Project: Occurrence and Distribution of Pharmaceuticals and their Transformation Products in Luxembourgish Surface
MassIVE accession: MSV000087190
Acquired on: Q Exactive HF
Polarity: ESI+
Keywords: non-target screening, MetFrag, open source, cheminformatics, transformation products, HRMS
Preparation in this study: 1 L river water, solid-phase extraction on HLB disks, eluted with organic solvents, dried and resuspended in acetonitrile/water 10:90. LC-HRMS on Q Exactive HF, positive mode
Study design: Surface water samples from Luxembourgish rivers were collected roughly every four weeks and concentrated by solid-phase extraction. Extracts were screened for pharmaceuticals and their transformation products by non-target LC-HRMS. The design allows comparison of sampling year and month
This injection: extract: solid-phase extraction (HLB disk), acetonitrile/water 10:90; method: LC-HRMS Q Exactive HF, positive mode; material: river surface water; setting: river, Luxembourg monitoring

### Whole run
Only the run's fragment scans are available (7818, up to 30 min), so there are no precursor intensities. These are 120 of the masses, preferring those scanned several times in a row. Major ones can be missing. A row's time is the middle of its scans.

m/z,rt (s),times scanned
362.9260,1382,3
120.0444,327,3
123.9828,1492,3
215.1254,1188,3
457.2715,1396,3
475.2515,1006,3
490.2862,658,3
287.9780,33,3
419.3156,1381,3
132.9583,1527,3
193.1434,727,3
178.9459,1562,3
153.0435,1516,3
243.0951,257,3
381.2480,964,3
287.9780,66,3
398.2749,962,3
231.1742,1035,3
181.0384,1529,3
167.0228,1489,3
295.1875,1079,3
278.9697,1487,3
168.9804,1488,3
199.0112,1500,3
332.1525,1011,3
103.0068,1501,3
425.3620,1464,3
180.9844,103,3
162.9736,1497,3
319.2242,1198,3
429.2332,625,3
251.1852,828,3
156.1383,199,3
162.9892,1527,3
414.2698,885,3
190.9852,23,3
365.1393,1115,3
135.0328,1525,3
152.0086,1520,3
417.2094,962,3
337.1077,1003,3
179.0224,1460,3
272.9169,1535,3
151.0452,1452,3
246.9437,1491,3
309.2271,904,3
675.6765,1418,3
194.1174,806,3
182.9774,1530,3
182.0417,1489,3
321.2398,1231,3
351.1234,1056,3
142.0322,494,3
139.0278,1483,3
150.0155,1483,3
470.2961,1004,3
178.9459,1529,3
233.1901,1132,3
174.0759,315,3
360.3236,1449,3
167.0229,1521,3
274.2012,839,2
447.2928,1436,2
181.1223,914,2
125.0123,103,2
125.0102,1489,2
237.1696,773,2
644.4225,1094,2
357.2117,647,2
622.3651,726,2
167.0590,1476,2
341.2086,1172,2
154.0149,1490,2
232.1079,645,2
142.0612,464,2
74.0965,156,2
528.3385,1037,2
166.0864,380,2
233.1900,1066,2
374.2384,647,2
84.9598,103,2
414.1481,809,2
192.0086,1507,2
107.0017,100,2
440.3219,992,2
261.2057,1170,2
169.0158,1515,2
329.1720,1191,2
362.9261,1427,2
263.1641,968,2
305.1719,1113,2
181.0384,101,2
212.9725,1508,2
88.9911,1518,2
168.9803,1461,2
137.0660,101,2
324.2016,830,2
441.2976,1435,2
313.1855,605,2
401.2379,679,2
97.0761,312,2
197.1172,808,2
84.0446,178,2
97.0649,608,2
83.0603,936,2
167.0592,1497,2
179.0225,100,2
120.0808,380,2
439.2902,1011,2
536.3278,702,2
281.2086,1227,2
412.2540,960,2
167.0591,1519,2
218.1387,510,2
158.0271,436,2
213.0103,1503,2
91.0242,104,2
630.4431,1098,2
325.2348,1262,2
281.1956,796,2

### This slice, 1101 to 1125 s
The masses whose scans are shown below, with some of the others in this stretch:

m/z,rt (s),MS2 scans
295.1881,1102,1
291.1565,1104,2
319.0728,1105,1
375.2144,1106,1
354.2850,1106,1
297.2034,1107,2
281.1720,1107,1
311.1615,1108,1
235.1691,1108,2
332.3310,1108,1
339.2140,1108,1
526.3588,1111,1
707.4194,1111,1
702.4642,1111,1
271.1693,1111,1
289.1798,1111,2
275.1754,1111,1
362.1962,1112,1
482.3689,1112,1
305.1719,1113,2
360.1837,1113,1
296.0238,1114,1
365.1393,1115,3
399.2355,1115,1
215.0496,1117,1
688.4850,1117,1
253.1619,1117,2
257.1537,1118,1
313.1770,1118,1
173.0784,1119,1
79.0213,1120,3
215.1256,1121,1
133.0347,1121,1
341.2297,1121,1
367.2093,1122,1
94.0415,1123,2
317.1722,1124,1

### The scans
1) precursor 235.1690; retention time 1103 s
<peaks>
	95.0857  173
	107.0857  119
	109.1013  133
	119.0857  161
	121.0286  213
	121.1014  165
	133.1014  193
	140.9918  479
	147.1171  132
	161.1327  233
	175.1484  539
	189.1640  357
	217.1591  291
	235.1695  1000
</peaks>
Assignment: Tentatively Valerenic acid, CC(=CC1CCC(C)C2CCC(C)=C12)C(=O)O (C15H22O2, [M+H]+). Confidence 0.64.
Chance of each structure for C15H22O2 [M+H]+:
- Valerenic acid, CC(=CC1CCC(C)C2CCC(C)=C12)C(=O)O (0.64)
- CC1(C)CCC=C2C1CCC1(C)OC(=O)CC21 (0.03)
- something else (0.33)
Peak formulas, by exact mass:
- 95.0857 C7H11+
- 107.0857 C8H11+
- 109.1013 C8H13+
- 119.0857 C9H11+
- 121.0286 C7H5O2+
- 121.1014 C9H13+
- 133.1014 C10H13+
- 147.1171 C11H15+
- 161.1327 C12H17+
- 175.1484 C13H19+
- 189.1640 C14H21+
- 217.1591 C15H21O+
- 235.1695 C15H23O2+ (precursor)

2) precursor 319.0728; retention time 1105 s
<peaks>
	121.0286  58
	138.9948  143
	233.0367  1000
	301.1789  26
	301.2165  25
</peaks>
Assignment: Best structure, with high confidence: Fenofibric acid, CC(C)(Oc1ccc(C(=O)c2ccc(Cl)cc2)cc1)C(=O)O (C17H15ClO4, [M+H]+). Confidence 0.95. Class: Benzene and substituted derivatives.
Chance of each structure for C17H15ClO4 [M+H]+:
- Fenofibric acid, CC(C)(Oc1ccc(C(=O)c2ccc(Cl)cc2)cc1)C(=O)O (0.95)
- something else (0.05)
Peak formulas, by exact mass:
- 121.0286 C7H5O2+
- 138.9948 C7H4ClO+
- 233.0367 C13H10ClO2+

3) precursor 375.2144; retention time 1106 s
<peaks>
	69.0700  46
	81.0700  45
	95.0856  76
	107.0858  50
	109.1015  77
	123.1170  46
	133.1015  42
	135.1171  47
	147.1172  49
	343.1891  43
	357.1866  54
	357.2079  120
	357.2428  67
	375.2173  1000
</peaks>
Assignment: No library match. No formula scored well. Mass differences fit CH4O to 343.1891. By mass alone: 147.1172 C11H15+, 135.1171 C10H15+, 133.1015 C10H13+, 123.1170 C9H15+, 109.1015 C8H13+, 107.0858 C8H11+, 95.0856 C7H11+, 81.0700 C6H9+, 69.0700 C5H9+.

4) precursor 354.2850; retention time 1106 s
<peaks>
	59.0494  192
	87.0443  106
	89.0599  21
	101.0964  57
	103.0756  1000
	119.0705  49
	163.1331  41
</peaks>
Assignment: Ion C17H40NO6+, likely [M+NH4]+ of C17H36O6; structure open. Confidence 0.95. Class: Organooxygen compounds.
Chance of each structure for C17H36O6 [M+NH4]+:
- CCCCOCCOCCOCOCCOCCOCCCC (0.42)
- something else (0.58)
Peak formulas, by exact mass:
- 59.0494 C3H7O+
- 87.0443 C4H7O2+
- 101.0964 C6H13O+
- 103.0756 C5H11O2+
- 119.0705 C5H11O3+
- 163.1331 C8H19O3+

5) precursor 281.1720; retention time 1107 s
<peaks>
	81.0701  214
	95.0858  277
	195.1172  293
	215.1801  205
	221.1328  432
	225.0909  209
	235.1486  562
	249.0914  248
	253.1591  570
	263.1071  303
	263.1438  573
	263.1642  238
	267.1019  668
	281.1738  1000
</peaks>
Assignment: Ion formula probably C14H26NaO4+. This ion alone may not settle the call.

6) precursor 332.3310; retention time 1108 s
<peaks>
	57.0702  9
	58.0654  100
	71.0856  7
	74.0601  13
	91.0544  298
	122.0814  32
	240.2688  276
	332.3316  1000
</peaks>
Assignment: The ion is C23H42N+. Confidence 1.00. Class: Benzene and substituted derivatives.
Peak formulas, by exact mass:
- 58.0654 C3H8N+
- 91.0544 C7H7+
- 240.2688 C16H34N+
- 332.3316 C23H42N+ (precursor)

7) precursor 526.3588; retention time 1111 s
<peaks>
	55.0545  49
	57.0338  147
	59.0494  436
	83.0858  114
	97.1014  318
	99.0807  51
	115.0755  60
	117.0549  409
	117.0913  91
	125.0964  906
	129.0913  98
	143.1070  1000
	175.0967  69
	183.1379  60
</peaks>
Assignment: Ion C25H52NO10+, likely [M+NH4]+ of C25H48O10; structure open. Confidence 0.94. Class: Carboxylic acids and derivatives.
Peak formulas, by exact mass:
- 55.0545 C4H7+
- 57.0338 C3H5O+
- 59.0494 C3H7O+
- 83.0858 C6H11+
- 97.1014 C7H13+
- 99.0807 C6H11O+
- 115.0755 C6H11O2+
- 117.0549 C5H9O3+
- 117.0913 C6H13O2+
- 125.0964 C8H13O+
- 129.0913 C7H13O2+
- 143.1070 C8H15O2+
- 175.0967 C8H15O4+
- 183.1379 C11H19O2+

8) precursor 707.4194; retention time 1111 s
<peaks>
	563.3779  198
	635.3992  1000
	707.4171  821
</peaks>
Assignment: Ion C33H64NaO14+, likely [M+Na]+ of C33H64O14; structure open. Confidence 0.84. Class: Carboxylic acids and derivatives. This ion alone may not settle the call.
Peak formulas, by exact mass:
- 563.3779 C27H56NaO10+
- 707.4171 C33H64NaO14+ (precursor)

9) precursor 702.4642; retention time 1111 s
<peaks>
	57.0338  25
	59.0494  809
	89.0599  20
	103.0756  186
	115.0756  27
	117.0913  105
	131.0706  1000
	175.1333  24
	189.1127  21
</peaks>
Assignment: Comes out with scan 8, and the two masses fit one molecule, C33H64O14, as [M+Na]+ there and [M+NH4]+ here. The ion is then C33H68NO14+.
Peak formulas, by exact mass:
- 59.0494 C3H7O+
- 103.0756 C5H11O2+
- 117.0913 C6H13O2+
- 131.0706 C6H11O3+

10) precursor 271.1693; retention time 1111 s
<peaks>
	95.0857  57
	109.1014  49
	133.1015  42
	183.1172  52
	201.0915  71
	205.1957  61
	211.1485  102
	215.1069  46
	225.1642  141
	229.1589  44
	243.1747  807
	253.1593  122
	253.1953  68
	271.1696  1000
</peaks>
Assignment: The ion is C18H23O2+. Confidence 0.99.
Peak formulas, by exact mass:
- 95.0857 C7H11+
- 109.1014 C8H13+
- 133.1015 C10H13+
- 183.1172 C14H15+
- 201.0915 C13H13O2+
- 211.1485 C16H19+
- 215.1069 C14H15O2+
- 225.1642 C17H21+
- 229.1589 C16H21O+
- 243.1747 C17H23O+
- 253.1593 C18H21O+
- 271.1696 C18H23O2+ (precursor)

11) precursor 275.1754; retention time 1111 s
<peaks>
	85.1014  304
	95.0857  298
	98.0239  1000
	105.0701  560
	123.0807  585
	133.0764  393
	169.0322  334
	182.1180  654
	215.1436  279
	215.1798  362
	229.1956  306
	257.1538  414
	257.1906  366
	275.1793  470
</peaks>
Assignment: Ion C16H23N2O2+, likely [M+H]+ of C16H22N2O2; structure open. Confidence 0.80.
Chance of each structure for C16H22N2O2 [M+H]+:
- N'-(3,3-dimethylbutan-2-yl)-N-phenylbut-2-enediamide, CC(NC(=O)C=CC(=O)Nc1ccccc1)C(C)(C)C (0.11)
- something else (0.89)
Peak formulas, by exact mass:
- 85.1014 C6H13+
- 95.0857 C7H11+
- 98.0239 C4H4NO2+
- 105.0701 C8H9+
- 123.0807 C8H11O+
- 133.0764 C8H9N2+
- 182.1180 C10H16NO2+
- 215.1436 C15H19O+

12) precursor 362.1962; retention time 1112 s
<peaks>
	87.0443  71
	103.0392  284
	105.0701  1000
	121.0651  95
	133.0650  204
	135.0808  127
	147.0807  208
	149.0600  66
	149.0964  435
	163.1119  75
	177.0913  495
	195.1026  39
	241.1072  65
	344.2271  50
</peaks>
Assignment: Ion C20H28NO5+, likely [M+NH4]+ of C20H24O5; structure open. Confidence 0.81.
Peak formulas, by exact mass:
- 87.0443 C4H7O2+
- 103.0392 C4H7O3+
- 105.0701 C8H9+
- 121.0651 C8H9O+
- 133.0650 C9H9O+
- 135.0808 C9H11O+
- 147.0807 C10H11O+
- 149.0600 C9H9O2+
- 149.0964 C10H13O+
- 163.1119 C11H15O+
- 177.0913 C11H13O2+
- 241.1072 C12H17O5+

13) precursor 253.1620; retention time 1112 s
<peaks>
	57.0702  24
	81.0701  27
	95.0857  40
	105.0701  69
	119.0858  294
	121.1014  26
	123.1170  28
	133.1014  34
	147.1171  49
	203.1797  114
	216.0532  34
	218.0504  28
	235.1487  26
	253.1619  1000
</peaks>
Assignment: Ion formula probably C15H25OS+. This scan alone may not settle the call. Confidence 0.81.
Peak formulas, by exact mass:
- 57.0702 C4H9+
- 81.0701 C6H9+
- 95.0857 C7H11+
- 105.0701 C8H9+
- 119.0858 C9H11+
- 121.1014 C9H13+
- 123.1170 C9H15+
- 133.1014 C10H13+
- 147.1171 C11H15+
- 203.1797 C15H23+
- 253.1619 C15H25OS+ (precursor)

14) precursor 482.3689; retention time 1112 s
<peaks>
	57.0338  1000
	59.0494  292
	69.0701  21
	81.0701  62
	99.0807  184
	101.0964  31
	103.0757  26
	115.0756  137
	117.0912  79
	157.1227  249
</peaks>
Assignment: Ion C24H52NO8+, likely [M+NH4]+ of C24H48O8; structure open. Confidence 0.88. Class: Organooxygen compounds.
Chance of each structure for C24H48O8 [M+NH4]+:
- C=CCOCC(C)OCC(C)OCC(C)OCC(C)OCC(C)OCC(C)OCC(C)O (in silico) (0.22)
- something else (0.78)
Peak formulas, by exact mass:
- 57.0338 C3H5O+
- 59.0494 C3H7O+
- 81.0701 C6H9+
- 99.0807 C6H11O+
- 115.0756 C6H11O2+
- 117.0912 C6H13O2+
- 157.1227 C9H17O2+

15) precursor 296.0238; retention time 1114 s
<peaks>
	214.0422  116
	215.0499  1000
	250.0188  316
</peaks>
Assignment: Likely Diclofenac, O=C(O)Cc1ccccc1Nc1c(Cl)cccc1Cl (C14H11Cl2NO2, [M+H]+). Confidence 0.80. Class: Benzene and substituted derivatives.
Chance of each structure for C14H11Cl2NO2 [M+H]+:
- Diclofenac, O=C(O)Cc1ccccc1Nc1c(Cl)cccc1Cl (0.80)
- 2-[3-amino-2-(2,6-dichlorophenyl)phenyl]acetic acid, Nc1cccc(CC(=O)O)c1-c1c(Cl)cccc1Cl (0.05)
- something else (0.15)
Peak formulas, by exact mass:
- 214.0422 C13H9ClN+
- 215.0499 C13H10ClN+•
- 250.0188 C13H10Cl2N+

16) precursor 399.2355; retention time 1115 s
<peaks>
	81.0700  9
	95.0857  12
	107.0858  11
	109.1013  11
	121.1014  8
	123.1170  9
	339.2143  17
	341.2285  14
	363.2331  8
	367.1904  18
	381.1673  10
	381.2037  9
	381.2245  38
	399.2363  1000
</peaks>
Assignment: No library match. No formula scored well. Mass differences fit H2O to 381.2245, C2H4O2 to 339.2143. By mass alone: 123.1170 C9H15+, 121.1014 C9H13+, 109.1013 C8H13+, 107.0858 C8H11+, 95.0857 C7H11+, 81.0700 C6H9+.

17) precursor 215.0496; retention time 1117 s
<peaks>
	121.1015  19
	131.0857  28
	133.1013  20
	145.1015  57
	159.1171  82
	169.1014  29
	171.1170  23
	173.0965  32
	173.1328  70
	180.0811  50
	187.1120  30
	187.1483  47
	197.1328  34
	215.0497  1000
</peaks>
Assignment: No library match. No formula scored well.

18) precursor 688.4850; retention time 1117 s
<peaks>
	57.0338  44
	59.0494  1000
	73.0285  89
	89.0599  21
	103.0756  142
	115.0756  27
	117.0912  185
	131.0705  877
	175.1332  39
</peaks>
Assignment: Ion C33H70NO13+, likely [M+NH4]+ of C33H66O13; structure open. Confidence 0.96. Class: Organooxygen compounds.
Chance of each structure for C33H66O13 [M+NH4]+:
- CC(O)COC(C)COC(C)COC(C)COC(C)COC(C)COC(C)COC(C)COC(C)COC(C)COC(C)C(=O)O (in silico) (0.10)
- CC(O)COC(C)COC(C)COC(C)COC(C)COC(C)COC(C)COC(C)COC(C)COC(C)COCCC(=O)O (0.08)
- something else (0.82)
Peak formulas, by exact mass:
- 57.0338 C3H5O+
- 59.0494 C3H7O+
- 73.0285 C3H5O2+
- 103.0756 C5H11O2+
- 117.0912 C6H13O2+
- 131.0705 C6H11O3+

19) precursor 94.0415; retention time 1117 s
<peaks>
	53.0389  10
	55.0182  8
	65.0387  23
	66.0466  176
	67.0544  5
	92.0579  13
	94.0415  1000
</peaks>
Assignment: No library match. No formula scored well. Mass differences fit CO to 66.0466. By mass alone: 65.0387 C5H5+, 53.0389 C4H5+.

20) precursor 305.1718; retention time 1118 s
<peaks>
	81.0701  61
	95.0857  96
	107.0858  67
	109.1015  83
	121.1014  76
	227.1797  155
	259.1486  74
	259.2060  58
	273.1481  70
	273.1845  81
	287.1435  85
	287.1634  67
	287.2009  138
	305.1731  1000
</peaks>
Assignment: Ion formula probably C16H26NaO4+. This ion alone may not settle the call. Confidence 0.77.
Peak formulas, by exact mass:
- 81.0701 C6H9+
- 95.0857 C7H11+
- 107.0858 C8H11+
- 109.1015 C8H13+
- 121.1014 C9H13+
- 305.1731 C16H26NaO4+ (precursor)

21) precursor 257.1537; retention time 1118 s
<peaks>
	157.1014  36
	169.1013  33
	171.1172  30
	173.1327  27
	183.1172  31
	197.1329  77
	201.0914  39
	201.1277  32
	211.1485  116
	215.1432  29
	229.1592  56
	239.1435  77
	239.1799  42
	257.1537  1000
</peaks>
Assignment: The ion is C17H21O2+. Confidence 0.99.
Peak formulas, by exact mass:
- 157.1014 C12H13+
- 169.1013 C13H13+
- 171.1172 C13H15+
- 173.1327 C13H17+
- 183.1172 C14H15+
- 197.1329 C15H17+
- 201.0914 C13H13O2+
- 201.1277 C14H17O+
- 211.1485 C16H19+
- 215.1432 C15H19O+
- 229.1592 C16H21O+
- 239.1435 C17H19O+
- 257.1537 C17H21O2+ (precursor)

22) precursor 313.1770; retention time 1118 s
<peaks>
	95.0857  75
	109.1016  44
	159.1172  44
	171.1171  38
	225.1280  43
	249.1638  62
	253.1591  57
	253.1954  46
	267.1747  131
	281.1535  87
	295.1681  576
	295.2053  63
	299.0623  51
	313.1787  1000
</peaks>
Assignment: Ion formula probably C18H26NaO3+. This ion alone may not settle the call. Confidence 0.50.
Peak formulas, by exact mass:
- 95.0857 C7H11+
- 109.1016 C8H13+
- 159.1172 C12H15+
- 171.1171 C13H15+
- 225.1280 C16H17O+
- 253.1591 C18H21O+
- 295.1681 C18H24NaO2+
- 313.1787 C18H26NaO3+ (precursor)

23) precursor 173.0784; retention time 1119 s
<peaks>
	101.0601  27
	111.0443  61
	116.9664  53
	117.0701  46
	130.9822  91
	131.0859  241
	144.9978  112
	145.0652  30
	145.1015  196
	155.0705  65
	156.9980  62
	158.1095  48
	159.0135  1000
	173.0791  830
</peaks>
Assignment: Ion formula probably C6H14NaO4+. This ion alone may not settle the call.

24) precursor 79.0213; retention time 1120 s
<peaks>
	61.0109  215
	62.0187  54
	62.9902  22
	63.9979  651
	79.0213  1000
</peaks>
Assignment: Best structure, with high confidence: Dimethyl sulfoxide, C[S+](C)[O-] (C2H6OS, [M+H]+). Confidence 0.90.
Chance of each structure for C2H6OS [M+H]+:
- Dimethyl sulfoxide, C[S+](C)[O-] (0.90)
- something else (0.10)
Peak formulas, by exact mass:
- 61.0109 C2H5S+
- 79.0213 C2H7OS+ (precursor)

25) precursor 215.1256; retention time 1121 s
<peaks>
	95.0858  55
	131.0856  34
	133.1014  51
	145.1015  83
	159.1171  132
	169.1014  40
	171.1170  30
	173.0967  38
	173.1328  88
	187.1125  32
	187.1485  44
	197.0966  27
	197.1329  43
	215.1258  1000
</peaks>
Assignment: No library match. No formula scored well.

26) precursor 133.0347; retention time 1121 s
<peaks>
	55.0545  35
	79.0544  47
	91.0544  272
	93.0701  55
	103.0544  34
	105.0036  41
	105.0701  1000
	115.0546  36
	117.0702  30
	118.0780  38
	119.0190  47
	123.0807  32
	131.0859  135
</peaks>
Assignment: Probably not a sample metabolite as such: magnesium adduct ion, MgC3H9O4+. This scan alone may not settle the call. Confidence 0.81.

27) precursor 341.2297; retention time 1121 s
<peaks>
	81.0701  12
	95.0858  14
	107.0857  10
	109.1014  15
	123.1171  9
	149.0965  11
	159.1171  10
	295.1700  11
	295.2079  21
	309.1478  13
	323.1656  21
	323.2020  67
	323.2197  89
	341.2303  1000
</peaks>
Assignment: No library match. No formula scored well. Mass differences fit H2O to 323.2197. By mass alone: 159.1171 C12H15+, 123.1171 C9H15+, 109.1014 C8H13+, 107.0857 C8H11+, 95.0858 C7H11+, 81.0701 C6H9+.

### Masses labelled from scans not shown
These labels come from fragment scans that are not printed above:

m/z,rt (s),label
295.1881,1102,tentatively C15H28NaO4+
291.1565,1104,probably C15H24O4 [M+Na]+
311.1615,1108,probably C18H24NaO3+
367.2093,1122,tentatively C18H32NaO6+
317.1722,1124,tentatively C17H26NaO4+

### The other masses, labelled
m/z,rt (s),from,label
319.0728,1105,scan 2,"Fenofibric acid, C17H15ClO4 [M+H]+"
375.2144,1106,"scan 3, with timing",probably [M+K]+ of the molecule that gives 354.2850 (C17H36O6)
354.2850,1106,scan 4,probably C17H36O6 [M+NH4]+
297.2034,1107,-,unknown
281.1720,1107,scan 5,tentatively C14H26NaO4+
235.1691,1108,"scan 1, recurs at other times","tentatively Valerenic acid, C15H22O2 [M+H]+ (perhaps background, or a peak's tail)"
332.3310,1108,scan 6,C23H42N+
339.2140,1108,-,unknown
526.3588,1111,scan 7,probably C25H48O10 [M+NH4]+
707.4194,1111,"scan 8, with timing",probably [M+Na]+ of the molecule that gives 702.4642 (C33H64O14)
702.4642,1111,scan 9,probably C33H64O14 [M+NH4]+
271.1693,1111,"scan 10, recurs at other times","C18H23O2+ (perhaps background, or a peak's tail)"
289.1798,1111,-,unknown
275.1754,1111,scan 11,probably C16H22N2O2 [M+H]+
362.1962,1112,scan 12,probably C20H24O5 [M+NH4]+
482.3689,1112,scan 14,probably C24H48O8 [M+NH4]+
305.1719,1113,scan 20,tentatively C16H26NaO4+
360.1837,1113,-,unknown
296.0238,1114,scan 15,"likely Diclofenac, C14H11Cl2NO2 [M+H]+"
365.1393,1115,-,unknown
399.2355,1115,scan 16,unknown
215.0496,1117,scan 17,unknown
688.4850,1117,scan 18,probably C33H66O13 [M+NH4]+
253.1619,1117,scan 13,tentatively C15H25OS+
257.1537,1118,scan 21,C17H21O2+
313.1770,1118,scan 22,tentatively C18H26NaO3+
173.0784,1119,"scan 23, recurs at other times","tentatively C6H14NaO4+ (perhaps background, or a peak's tail)"
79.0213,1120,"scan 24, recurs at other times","Dimethyl sulfoxide, C2H6OS [M+H]+, usually a lab contaminant (perhaps background, or a peak's tail)"
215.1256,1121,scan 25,unknown
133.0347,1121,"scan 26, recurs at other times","probably a magnesium adduct ion (perhaps background, or a peak's tail)"
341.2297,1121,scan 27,unknown
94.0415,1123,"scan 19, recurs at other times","unknown (perhaps background, or a peak's tail)"

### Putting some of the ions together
- At 1106 s, 2 masses probably come from one molecule, C17H36O6: 354.2850 [M+NH4]+ and 375.2144 [M+K]+.
- At 1111 s, 2 masses probably come from one molecule, C33H64O14: 702.4642 [M+NH4]+ and 707.4194 [M+Na]+.